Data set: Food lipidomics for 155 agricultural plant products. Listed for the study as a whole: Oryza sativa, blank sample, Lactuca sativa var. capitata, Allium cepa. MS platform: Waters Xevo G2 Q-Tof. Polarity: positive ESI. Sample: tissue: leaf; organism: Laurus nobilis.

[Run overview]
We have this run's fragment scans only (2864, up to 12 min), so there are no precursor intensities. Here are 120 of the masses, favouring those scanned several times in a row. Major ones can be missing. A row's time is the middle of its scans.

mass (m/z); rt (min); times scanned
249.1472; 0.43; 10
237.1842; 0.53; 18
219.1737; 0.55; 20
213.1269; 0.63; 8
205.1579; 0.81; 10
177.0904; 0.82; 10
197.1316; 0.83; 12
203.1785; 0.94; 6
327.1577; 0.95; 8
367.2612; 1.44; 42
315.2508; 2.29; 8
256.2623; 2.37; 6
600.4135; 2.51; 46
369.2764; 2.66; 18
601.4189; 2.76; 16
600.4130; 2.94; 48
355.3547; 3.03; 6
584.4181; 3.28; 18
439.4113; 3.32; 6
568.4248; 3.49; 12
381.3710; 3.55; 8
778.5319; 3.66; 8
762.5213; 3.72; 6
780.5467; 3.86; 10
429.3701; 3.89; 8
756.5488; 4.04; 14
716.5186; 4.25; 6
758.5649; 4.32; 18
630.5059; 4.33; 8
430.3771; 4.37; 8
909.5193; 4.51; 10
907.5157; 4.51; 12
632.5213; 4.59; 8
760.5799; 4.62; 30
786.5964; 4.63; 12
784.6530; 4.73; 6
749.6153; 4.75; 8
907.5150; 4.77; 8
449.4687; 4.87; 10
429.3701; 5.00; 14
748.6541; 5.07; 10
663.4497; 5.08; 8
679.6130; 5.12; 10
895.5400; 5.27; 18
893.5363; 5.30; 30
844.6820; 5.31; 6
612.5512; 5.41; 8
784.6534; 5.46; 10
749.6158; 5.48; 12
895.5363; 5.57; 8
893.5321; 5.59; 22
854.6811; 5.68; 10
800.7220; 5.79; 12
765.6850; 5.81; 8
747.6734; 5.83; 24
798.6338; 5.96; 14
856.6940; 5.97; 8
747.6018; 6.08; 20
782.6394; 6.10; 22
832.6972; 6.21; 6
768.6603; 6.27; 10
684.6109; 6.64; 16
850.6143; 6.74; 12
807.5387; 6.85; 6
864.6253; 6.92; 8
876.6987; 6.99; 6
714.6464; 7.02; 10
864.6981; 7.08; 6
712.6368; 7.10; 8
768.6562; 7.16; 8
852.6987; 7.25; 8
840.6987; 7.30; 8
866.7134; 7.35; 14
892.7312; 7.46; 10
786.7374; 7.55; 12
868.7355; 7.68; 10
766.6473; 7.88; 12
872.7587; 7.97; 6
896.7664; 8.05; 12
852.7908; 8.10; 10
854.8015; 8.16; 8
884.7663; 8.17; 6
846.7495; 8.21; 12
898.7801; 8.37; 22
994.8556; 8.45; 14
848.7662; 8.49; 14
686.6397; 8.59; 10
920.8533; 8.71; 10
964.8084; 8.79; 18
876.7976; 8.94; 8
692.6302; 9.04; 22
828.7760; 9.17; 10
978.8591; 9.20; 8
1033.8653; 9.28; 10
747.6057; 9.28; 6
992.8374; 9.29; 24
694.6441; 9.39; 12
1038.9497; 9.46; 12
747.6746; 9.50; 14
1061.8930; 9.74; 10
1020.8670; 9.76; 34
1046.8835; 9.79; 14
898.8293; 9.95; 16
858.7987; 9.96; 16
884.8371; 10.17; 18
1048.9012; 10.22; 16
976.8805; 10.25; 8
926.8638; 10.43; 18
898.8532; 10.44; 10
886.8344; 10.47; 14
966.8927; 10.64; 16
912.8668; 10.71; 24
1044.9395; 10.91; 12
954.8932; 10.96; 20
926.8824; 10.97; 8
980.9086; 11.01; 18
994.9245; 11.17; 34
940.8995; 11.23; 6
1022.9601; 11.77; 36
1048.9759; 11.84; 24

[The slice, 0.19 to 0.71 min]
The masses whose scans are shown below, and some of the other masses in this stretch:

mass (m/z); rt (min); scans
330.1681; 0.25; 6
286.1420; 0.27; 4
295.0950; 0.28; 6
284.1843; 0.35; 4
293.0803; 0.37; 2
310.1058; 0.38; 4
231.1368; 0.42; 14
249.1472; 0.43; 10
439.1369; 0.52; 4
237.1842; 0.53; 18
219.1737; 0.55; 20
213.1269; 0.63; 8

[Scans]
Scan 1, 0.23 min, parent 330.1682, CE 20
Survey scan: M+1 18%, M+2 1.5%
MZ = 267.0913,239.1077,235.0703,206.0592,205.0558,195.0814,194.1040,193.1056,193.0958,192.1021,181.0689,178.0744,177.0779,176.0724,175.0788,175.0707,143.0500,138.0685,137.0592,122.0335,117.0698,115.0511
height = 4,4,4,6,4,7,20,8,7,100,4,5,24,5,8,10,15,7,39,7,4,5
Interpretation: [M+H]+ of C19H23NO4; probably Reticuline, COc1ccc(CC2c3cc(O)c(OC)cc3CCN2C)cc1O or a near isomer.
Assigned peaks:
239.1077 C16H15O2+ loss of C3H9NO2
195.0814 C14H11O+ loss of C5H13NO3
192.1021 C11H14NO2+ loss of C8H10O2
177.0779 C10H11NO2+•
143.0500 C10H7O+ loss of C9H17NO3
137.0592 C8H9O2+ loss of C11H15NO2
117.0698 C9H9+
Candidates for C19H23NO4 [M+H]+, with the chance of each:
Reticuline, COc1ccc(CC2c3cc(O)c(OC)cc3CCN2C)cc1O: 0.35
COc1ccc(CC2c3cc(OC)c(O)cc3CCN2C)cc1O: 0.17
COc1cc(CC2c3c(ccc(OC)c3O)CCN2C)ccc1O: 0.10
COc1cc(CC2c3cc(O)c(OC)cc3CCN2C)ccc1O: 0.10
isoorientaline, COc1cc(CC2c3cc(OC)c(O)cc3CCN2C)ccc1O: 0.03
not listed: 0.25

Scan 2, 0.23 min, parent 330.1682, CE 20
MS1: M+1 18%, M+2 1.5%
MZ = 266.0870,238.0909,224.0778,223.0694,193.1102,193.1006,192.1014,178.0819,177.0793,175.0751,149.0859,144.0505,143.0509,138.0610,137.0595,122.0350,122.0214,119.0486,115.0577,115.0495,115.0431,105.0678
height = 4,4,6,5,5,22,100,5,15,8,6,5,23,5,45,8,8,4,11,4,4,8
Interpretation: [M+H]+ of C19H23NO4; probably Reticuline, COc1ccc(CC2c3cc(O)c(OC)cc3CCN2C)cc1O or a near isomer. Class: Isoquinolines and derivatives. This scan alone may not settle the call.
Assigned peaks:
193.1006 C15H13+ loss of C4H11NO4
192.1014 C11H14NO2+ loss of C8H10O2
177.0793 C10H11NO2+•
175.0751 C11H11O2+ loss of C8H13NO2
137.0595 C8H9O2+ loss of C11H15NO2
Candidates for C19H23NO4 [M+H]+, with the chance of each:
Reticuline, COc1ccc(CC2c3cc(O)c(OC)cc3CCN2C)cc1O: 0.32
COc1ccc(CC2c3cc(OC)c(O)cc3CCN2C)cc1O: 0.16
COc1cc(CC2c3c(ccc(OC)c3O)CCN2C)ccc1O: 0.09
COc1cc(CC2c3cc(O)c(OC)cc3CCN2C)ccc1O: 0.09
isoorientaline, COc1cc(CC2c3cc(OC)c(O)cc3CCN2C)ccc1O: 0.03
not listed: 0.31

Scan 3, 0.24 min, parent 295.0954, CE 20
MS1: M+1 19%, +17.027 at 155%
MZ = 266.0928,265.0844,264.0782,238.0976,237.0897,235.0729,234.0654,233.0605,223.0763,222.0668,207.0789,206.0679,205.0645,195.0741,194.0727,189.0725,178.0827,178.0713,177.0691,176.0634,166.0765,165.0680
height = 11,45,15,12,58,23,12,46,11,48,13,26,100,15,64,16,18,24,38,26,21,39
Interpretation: Ion formula C18H15O4+; adduct and structure open.
Assigned peaks:
266.0928 C17H14O3+•
265.0844 C17H13O3+ loss of CH2O
264.0782 C17H12O3+•
238.0976 C16H14O2+•
237.0897 C16H13O2+ loss of C2H2O2
233.0605 C16H9O2+ loss of C2H6O2
223.0763 C15H11O2+ loss of C3H4O2
222.0668 C15H10O2+•
207.0789 C15H11O+ loss of C3H4O3
205.0645 C15H9O+ loss of C3H6O3
194.0727 C14H10O+•
177.0691 C14H9+ loss of C4H6O4
176.0634 C14H8+•
166.0765 C13H10+•

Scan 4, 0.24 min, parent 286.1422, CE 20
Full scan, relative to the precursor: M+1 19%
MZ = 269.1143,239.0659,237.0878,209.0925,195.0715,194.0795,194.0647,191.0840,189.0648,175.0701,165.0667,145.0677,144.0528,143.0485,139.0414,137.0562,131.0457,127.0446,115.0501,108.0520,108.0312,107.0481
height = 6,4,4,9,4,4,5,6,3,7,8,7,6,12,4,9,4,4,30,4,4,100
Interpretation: Ion formula C17H20NO3+; adduct and structure open. Class: Isoquinolines and derivatives.
Assigned peaks:
143.0485 C10H7O+ loss of C7H13NO2
107.0481 C7H7O+ loss of C10H13NO2

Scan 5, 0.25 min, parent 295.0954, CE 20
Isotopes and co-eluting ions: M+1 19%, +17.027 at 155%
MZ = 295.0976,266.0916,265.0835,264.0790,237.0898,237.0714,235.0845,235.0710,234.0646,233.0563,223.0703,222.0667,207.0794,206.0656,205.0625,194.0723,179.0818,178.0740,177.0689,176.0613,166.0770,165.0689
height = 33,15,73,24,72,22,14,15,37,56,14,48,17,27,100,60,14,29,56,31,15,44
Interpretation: Ion formula C18H15O4+; adduct and structure open.

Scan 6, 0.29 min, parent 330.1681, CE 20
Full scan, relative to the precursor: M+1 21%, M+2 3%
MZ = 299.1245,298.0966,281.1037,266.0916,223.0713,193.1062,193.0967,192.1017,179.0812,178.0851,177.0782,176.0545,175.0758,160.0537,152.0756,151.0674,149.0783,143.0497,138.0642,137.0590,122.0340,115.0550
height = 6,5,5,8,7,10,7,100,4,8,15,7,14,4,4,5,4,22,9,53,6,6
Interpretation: C19H23NO4, [M+H]+: Reticuline or an isomer (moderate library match). COc1ccc(CC2c3cc(O)c(OC)cc3CCN2C)cc1O.
Assigned peaks:
192.1017 C11H14NO2+ loss of C8H10O2
178.0851 C10H12NO2+ loss of C9H12O2
177.0782 C10H11NO2+•
175.0758 C11H11O2+ loss of C8H13NO2
143.0497 C10H7O+ loss of C9H17NO3
137.0590 C8H9O2+ loss of C11H15NO2
115.0550 C9H7+

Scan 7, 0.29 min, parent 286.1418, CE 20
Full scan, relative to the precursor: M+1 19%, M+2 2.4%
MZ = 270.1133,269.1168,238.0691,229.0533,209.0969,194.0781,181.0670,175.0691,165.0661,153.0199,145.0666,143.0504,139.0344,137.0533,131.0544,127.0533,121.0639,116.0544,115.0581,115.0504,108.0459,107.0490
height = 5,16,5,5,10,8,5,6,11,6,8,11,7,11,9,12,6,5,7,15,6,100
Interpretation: Ion formula C17H20NO3+; adduct and structure open.
Assigned peaks:
270.1133 C16H16NO3+ loss of CH4
269.1168 C17H17O3+ loss of NH3
209.0969 C15H13O+ loss of C2H7NO2
143.0504 C10H7O+ loss of C7H13NO2
127.0533 C10H7+ loss of C7H13NO3
121.0639 C8H9O+ loss of C9H11NO2
107.0490 C7H7O+ loss of C10H13NO2

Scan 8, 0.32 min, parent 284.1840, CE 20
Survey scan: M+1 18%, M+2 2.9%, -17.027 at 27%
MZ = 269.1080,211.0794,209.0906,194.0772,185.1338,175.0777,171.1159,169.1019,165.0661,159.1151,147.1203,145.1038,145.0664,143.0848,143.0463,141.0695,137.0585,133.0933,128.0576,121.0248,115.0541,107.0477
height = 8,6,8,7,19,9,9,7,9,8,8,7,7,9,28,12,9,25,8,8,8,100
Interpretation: Ion formula probably C15H26NO4+.

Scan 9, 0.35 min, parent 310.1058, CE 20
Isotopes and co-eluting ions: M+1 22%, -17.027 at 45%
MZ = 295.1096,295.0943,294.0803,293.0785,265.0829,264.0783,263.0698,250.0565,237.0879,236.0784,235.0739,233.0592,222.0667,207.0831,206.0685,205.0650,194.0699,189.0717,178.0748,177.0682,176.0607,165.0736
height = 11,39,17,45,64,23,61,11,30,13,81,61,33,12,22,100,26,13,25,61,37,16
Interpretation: Ion formula probably C18H16NO4+. This scan alone may not settle the call.

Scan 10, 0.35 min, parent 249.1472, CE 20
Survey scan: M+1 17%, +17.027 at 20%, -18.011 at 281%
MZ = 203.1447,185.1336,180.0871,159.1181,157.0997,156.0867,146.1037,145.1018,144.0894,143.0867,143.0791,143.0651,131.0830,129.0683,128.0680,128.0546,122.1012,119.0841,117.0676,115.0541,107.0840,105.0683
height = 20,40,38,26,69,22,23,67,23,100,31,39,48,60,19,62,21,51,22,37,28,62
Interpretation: Ion formula C15H21O3+; adduct and structure open. This scan alone may not settle the call. Much of the strong signal is not assigned to this ion.

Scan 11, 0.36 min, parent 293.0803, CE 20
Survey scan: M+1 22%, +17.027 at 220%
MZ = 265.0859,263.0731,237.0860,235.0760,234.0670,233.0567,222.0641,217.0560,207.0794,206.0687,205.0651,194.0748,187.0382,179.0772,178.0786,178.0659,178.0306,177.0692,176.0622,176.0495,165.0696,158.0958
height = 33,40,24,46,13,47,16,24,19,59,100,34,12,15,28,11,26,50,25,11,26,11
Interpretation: Ion formula probably C18H13O4+.
Assigned peaks:
265.0859 C17H13O3+ loss of CO
235.0760 C16H11O2+ loss of C2H2O2
234.0670 C16H10O2+•
207.0794 C15H11O+ loss of C3H2O3
205.0651 C15H9O+ loss of C3H4O3
187.0382 C11H7O3+ loss of C7H6O
178.0786 C14H10+•
177.0692 C14H9+ loss of C4H4O4
176.0622 C14H8+•
165.0696 C13H9+ loss of C5H4O4

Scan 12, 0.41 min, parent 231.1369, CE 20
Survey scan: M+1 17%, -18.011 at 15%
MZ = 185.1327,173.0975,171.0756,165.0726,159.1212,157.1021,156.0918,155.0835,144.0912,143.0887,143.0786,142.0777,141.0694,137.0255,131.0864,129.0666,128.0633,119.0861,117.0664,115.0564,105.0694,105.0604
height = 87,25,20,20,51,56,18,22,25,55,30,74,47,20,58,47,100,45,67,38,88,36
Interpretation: Ion formula C15H19O2+; adduct and structure open.

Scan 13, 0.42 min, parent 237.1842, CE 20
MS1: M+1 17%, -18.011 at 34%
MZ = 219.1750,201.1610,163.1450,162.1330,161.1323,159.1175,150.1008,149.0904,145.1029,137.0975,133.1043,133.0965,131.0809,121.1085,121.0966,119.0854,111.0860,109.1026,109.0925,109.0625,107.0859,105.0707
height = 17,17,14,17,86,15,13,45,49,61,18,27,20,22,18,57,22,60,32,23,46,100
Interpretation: Ion formula C15H25O2+; adduct and structure open.

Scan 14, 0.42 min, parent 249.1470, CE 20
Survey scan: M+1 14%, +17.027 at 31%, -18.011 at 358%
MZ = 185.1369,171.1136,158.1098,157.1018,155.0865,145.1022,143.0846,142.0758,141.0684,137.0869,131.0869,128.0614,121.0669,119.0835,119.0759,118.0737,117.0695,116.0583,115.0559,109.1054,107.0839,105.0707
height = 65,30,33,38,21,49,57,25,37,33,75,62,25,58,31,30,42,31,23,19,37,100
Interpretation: Ion formula C15H21O3+; adduct and structure open. Much of the strong signal is not assigned to this ion.

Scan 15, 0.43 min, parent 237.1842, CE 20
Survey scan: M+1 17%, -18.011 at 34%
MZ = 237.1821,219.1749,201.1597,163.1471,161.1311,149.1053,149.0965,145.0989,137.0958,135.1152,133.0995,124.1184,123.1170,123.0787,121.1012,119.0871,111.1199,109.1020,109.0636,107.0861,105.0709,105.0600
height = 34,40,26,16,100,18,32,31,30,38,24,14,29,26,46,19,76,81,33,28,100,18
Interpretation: Ion formula C15H25O2+; adduct and structure open. This scan alone may not settle the call.

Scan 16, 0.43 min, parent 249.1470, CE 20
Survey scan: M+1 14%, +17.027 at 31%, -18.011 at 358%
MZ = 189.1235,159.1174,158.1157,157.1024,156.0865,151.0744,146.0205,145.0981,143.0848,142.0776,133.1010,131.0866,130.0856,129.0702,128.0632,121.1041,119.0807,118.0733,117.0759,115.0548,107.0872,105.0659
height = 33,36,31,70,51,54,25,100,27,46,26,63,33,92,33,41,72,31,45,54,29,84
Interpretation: Ion formula C15H21O3+; adduct and structure open. Much of the strong signal is not assigned to this ion.

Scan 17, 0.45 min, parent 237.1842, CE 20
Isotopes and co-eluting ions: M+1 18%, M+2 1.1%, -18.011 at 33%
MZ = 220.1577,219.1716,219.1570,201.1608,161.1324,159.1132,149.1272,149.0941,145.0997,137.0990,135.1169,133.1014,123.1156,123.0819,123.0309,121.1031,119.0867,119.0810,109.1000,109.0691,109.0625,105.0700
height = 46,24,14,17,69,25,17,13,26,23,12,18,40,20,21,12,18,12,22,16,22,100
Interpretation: Ion formula C15H25O2+; adduct and structure open.

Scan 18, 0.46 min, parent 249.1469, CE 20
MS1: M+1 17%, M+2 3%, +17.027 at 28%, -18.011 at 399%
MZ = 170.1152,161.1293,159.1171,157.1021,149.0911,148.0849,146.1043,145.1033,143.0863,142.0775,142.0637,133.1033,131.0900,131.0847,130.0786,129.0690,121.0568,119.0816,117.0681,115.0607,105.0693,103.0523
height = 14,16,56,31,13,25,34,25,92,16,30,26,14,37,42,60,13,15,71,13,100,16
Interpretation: Ion formula C15H21O3+; adduct and structure open.
Assigned peaks:
159.1171 C12H15+ loss of C3H6O3
157.1021 C12H13+ loss of C3H8O3
143.0863 C11H11+ loss of C4H10O3
142.0775 C11H10+•
131.0847 C10H11+ loss of C5H10O3
130.0786 C10H10+•
129.0690 C10H9+ loss of C5H12O3
105.0693 C8H9+ loss of C7H12O3

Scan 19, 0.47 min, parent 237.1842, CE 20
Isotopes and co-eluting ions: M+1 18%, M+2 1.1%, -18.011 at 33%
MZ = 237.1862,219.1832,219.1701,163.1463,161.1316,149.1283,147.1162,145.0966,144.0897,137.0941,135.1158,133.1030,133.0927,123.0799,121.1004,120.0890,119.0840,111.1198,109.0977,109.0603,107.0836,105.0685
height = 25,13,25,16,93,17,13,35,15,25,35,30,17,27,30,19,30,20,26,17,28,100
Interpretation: Ion formula C15H25O2+; adduct and structure open.

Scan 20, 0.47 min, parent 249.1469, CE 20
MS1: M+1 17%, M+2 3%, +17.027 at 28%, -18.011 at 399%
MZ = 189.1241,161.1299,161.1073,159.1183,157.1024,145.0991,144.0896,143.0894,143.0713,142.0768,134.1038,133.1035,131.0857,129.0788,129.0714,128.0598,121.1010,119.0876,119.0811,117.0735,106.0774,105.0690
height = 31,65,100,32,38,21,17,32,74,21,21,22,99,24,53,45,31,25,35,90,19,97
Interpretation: Ion C15H21O3+, likely [M+H]+ of C15H20O3; structure open. Much of the strong signal is not assigned to this ion.

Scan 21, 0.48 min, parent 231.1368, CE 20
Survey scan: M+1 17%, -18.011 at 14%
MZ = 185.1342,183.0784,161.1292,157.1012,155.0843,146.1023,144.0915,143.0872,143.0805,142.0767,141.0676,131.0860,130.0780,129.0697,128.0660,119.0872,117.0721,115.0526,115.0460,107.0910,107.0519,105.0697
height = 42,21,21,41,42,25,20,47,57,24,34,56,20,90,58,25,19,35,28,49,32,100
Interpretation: Ion formula C15H19O2+; adduct and structure open. Much of the strong signal is not assigned to this ion.

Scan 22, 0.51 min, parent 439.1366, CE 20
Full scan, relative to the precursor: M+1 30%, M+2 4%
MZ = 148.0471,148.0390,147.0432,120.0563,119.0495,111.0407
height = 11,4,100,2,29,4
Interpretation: Ion formula C24H23O8+; adduct and structure open.
Assigned peaks:
147.0432 C9H7O2+
119.0495 C8H7O+

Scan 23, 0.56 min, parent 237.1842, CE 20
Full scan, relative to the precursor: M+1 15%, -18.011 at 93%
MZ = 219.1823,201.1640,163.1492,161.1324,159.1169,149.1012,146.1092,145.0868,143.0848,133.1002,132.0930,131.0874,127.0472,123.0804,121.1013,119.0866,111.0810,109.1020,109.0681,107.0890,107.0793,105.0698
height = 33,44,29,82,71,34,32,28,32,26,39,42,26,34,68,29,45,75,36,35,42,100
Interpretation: Ion formula C15H25O2+; adduct and structure open.
Assigned peaks:
201.1640 C15H21+ loss of 2 H2O
163.1492 C12H19+ loss of C3H6O2
161.1324 C12H17+ loss of C3H8O2
159.1169 C12H15+
146.1092 C11H14+•
132.0930 C10H12+•
123.0804 C8H11O+ loss of C7H14O
119.0866 C9H11+ loss of C6H14O2
111.0810 C7H11O+ loss of C8H14O
109.1020 C8H13+ loss of C7H12O2
105.0698 C8H9+ loss of C7H16O2

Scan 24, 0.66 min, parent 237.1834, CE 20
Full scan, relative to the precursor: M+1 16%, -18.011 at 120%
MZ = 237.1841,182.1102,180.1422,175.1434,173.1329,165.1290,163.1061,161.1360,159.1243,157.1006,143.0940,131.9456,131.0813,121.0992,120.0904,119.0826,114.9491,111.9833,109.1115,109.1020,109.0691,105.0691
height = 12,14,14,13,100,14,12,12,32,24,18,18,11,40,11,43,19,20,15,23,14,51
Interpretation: Ion formula C15H25O2+; adduct and structure open. Much of the strong signal is not assigned to this ion.

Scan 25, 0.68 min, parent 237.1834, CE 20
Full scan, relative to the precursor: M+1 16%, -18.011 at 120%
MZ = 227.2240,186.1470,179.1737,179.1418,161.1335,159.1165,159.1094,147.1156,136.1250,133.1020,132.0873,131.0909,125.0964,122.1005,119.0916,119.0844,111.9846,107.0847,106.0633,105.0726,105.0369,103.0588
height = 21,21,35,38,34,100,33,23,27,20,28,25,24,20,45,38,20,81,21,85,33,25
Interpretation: Ion formula C15H25O2+; adduct and structure open. Much of the strong signal is not assigned to this ion.

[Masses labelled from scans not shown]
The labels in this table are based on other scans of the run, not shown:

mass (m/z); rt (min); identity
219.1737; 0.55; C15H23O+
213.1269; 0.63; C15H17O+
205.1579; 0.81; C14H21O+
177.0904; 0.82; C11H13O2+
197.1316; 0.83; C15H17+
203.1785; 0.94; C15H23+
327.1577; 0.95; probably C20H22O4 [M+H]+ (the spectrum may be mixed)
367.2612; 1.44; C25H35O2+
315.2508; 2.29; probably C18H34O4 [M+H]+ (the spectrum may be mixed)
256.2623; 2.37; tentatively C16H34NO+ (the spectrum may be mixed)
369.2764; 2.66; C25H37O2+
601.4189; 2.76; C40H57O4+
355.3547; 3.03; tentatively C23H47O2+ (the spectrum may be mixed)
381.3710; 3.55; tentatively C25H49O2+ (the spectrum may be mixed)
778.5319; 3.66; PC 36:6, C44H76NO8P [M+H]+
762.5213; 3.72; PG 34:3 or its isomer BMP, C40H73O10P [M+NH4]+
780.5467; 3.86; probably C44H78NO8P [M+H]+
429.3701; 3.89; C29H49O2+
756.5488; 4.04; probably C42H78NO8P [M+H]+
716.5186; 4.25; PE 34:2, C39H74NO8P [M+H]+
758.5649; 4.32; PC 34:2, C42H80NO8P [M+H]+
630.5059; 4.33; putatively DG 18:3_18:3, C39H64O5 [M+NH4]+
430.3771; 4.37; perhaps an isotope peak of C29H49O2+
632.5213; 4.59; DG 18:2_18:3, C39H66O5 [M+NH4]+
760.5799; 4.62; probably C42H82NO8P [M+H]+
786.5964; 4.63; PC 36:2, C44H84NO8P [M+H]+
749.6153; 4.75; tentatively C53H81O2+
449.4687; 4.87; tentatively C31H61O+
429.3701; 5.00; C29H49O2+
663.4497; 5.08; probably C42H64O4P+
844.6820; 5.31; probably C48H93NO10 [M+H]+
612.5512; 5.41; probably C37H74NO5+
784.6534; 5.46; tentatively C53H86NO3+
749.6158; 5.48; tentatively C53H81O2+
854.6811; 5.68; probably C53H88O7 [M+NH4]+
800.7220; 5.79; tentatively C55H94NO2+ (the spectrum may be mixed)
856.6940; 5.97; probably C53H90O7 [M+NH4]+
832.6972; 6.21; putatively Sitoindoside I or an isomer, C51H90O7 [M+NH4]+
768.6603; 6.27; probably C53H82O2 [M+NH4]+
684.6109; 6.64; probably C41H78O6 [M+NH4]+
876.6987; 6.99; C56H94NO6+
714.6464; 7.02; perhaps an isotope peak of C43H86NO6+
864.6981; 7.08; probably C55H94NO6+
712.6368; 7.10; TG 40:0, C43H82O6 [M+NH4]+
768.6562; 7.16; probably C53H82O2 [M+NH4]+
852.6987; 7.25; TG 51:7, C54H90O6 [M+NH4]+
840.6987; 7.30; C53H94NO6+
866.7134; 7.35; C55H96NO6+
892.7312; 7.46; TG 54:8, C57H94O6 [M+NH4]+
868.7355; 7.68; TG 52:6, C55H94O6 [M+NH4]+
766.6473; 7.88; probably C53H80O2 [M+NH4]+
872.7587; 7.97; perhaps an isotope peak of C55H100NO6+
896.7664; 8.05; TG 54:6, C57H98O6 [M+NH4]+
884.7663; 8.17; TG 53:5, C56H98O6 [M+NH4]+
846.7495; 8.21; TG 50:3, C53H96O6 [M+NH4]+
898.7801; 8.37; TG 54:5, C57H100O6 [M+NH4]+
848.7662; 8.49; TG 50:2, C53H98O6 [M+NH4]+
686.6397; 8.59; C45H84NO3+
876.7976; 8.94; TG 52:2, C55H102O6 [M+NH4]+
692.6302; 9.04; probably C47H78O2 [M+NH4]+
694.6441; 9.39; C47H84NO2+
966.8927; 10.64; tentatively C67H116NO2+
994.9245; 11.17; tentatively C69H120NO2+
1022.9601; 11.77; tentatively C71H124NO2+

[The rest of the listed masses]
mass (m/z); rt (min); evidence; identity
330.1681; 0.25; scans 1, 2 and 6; likely Reticuline or an isomer, C19H23NO4 [M+H]+
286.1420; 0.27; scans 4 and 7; C17H20NO3+
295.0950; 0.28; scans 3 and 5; C18H15O4+
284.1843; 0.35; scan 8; tentatively C15H26NO4+
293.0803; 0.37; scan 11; tentatively C18H13O4+
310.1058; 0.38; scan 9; tentatively C18H16NO4+
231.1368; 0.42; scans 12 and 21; probably C15H19O2+
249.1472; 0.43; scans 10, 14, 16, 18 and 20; probably C15H20O3 [M+H]+ (the spectrum may be mixed)
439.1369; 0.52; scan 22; C24H23O8+
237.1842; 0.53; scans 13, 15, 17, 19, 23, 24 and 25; probably C15H25O2+
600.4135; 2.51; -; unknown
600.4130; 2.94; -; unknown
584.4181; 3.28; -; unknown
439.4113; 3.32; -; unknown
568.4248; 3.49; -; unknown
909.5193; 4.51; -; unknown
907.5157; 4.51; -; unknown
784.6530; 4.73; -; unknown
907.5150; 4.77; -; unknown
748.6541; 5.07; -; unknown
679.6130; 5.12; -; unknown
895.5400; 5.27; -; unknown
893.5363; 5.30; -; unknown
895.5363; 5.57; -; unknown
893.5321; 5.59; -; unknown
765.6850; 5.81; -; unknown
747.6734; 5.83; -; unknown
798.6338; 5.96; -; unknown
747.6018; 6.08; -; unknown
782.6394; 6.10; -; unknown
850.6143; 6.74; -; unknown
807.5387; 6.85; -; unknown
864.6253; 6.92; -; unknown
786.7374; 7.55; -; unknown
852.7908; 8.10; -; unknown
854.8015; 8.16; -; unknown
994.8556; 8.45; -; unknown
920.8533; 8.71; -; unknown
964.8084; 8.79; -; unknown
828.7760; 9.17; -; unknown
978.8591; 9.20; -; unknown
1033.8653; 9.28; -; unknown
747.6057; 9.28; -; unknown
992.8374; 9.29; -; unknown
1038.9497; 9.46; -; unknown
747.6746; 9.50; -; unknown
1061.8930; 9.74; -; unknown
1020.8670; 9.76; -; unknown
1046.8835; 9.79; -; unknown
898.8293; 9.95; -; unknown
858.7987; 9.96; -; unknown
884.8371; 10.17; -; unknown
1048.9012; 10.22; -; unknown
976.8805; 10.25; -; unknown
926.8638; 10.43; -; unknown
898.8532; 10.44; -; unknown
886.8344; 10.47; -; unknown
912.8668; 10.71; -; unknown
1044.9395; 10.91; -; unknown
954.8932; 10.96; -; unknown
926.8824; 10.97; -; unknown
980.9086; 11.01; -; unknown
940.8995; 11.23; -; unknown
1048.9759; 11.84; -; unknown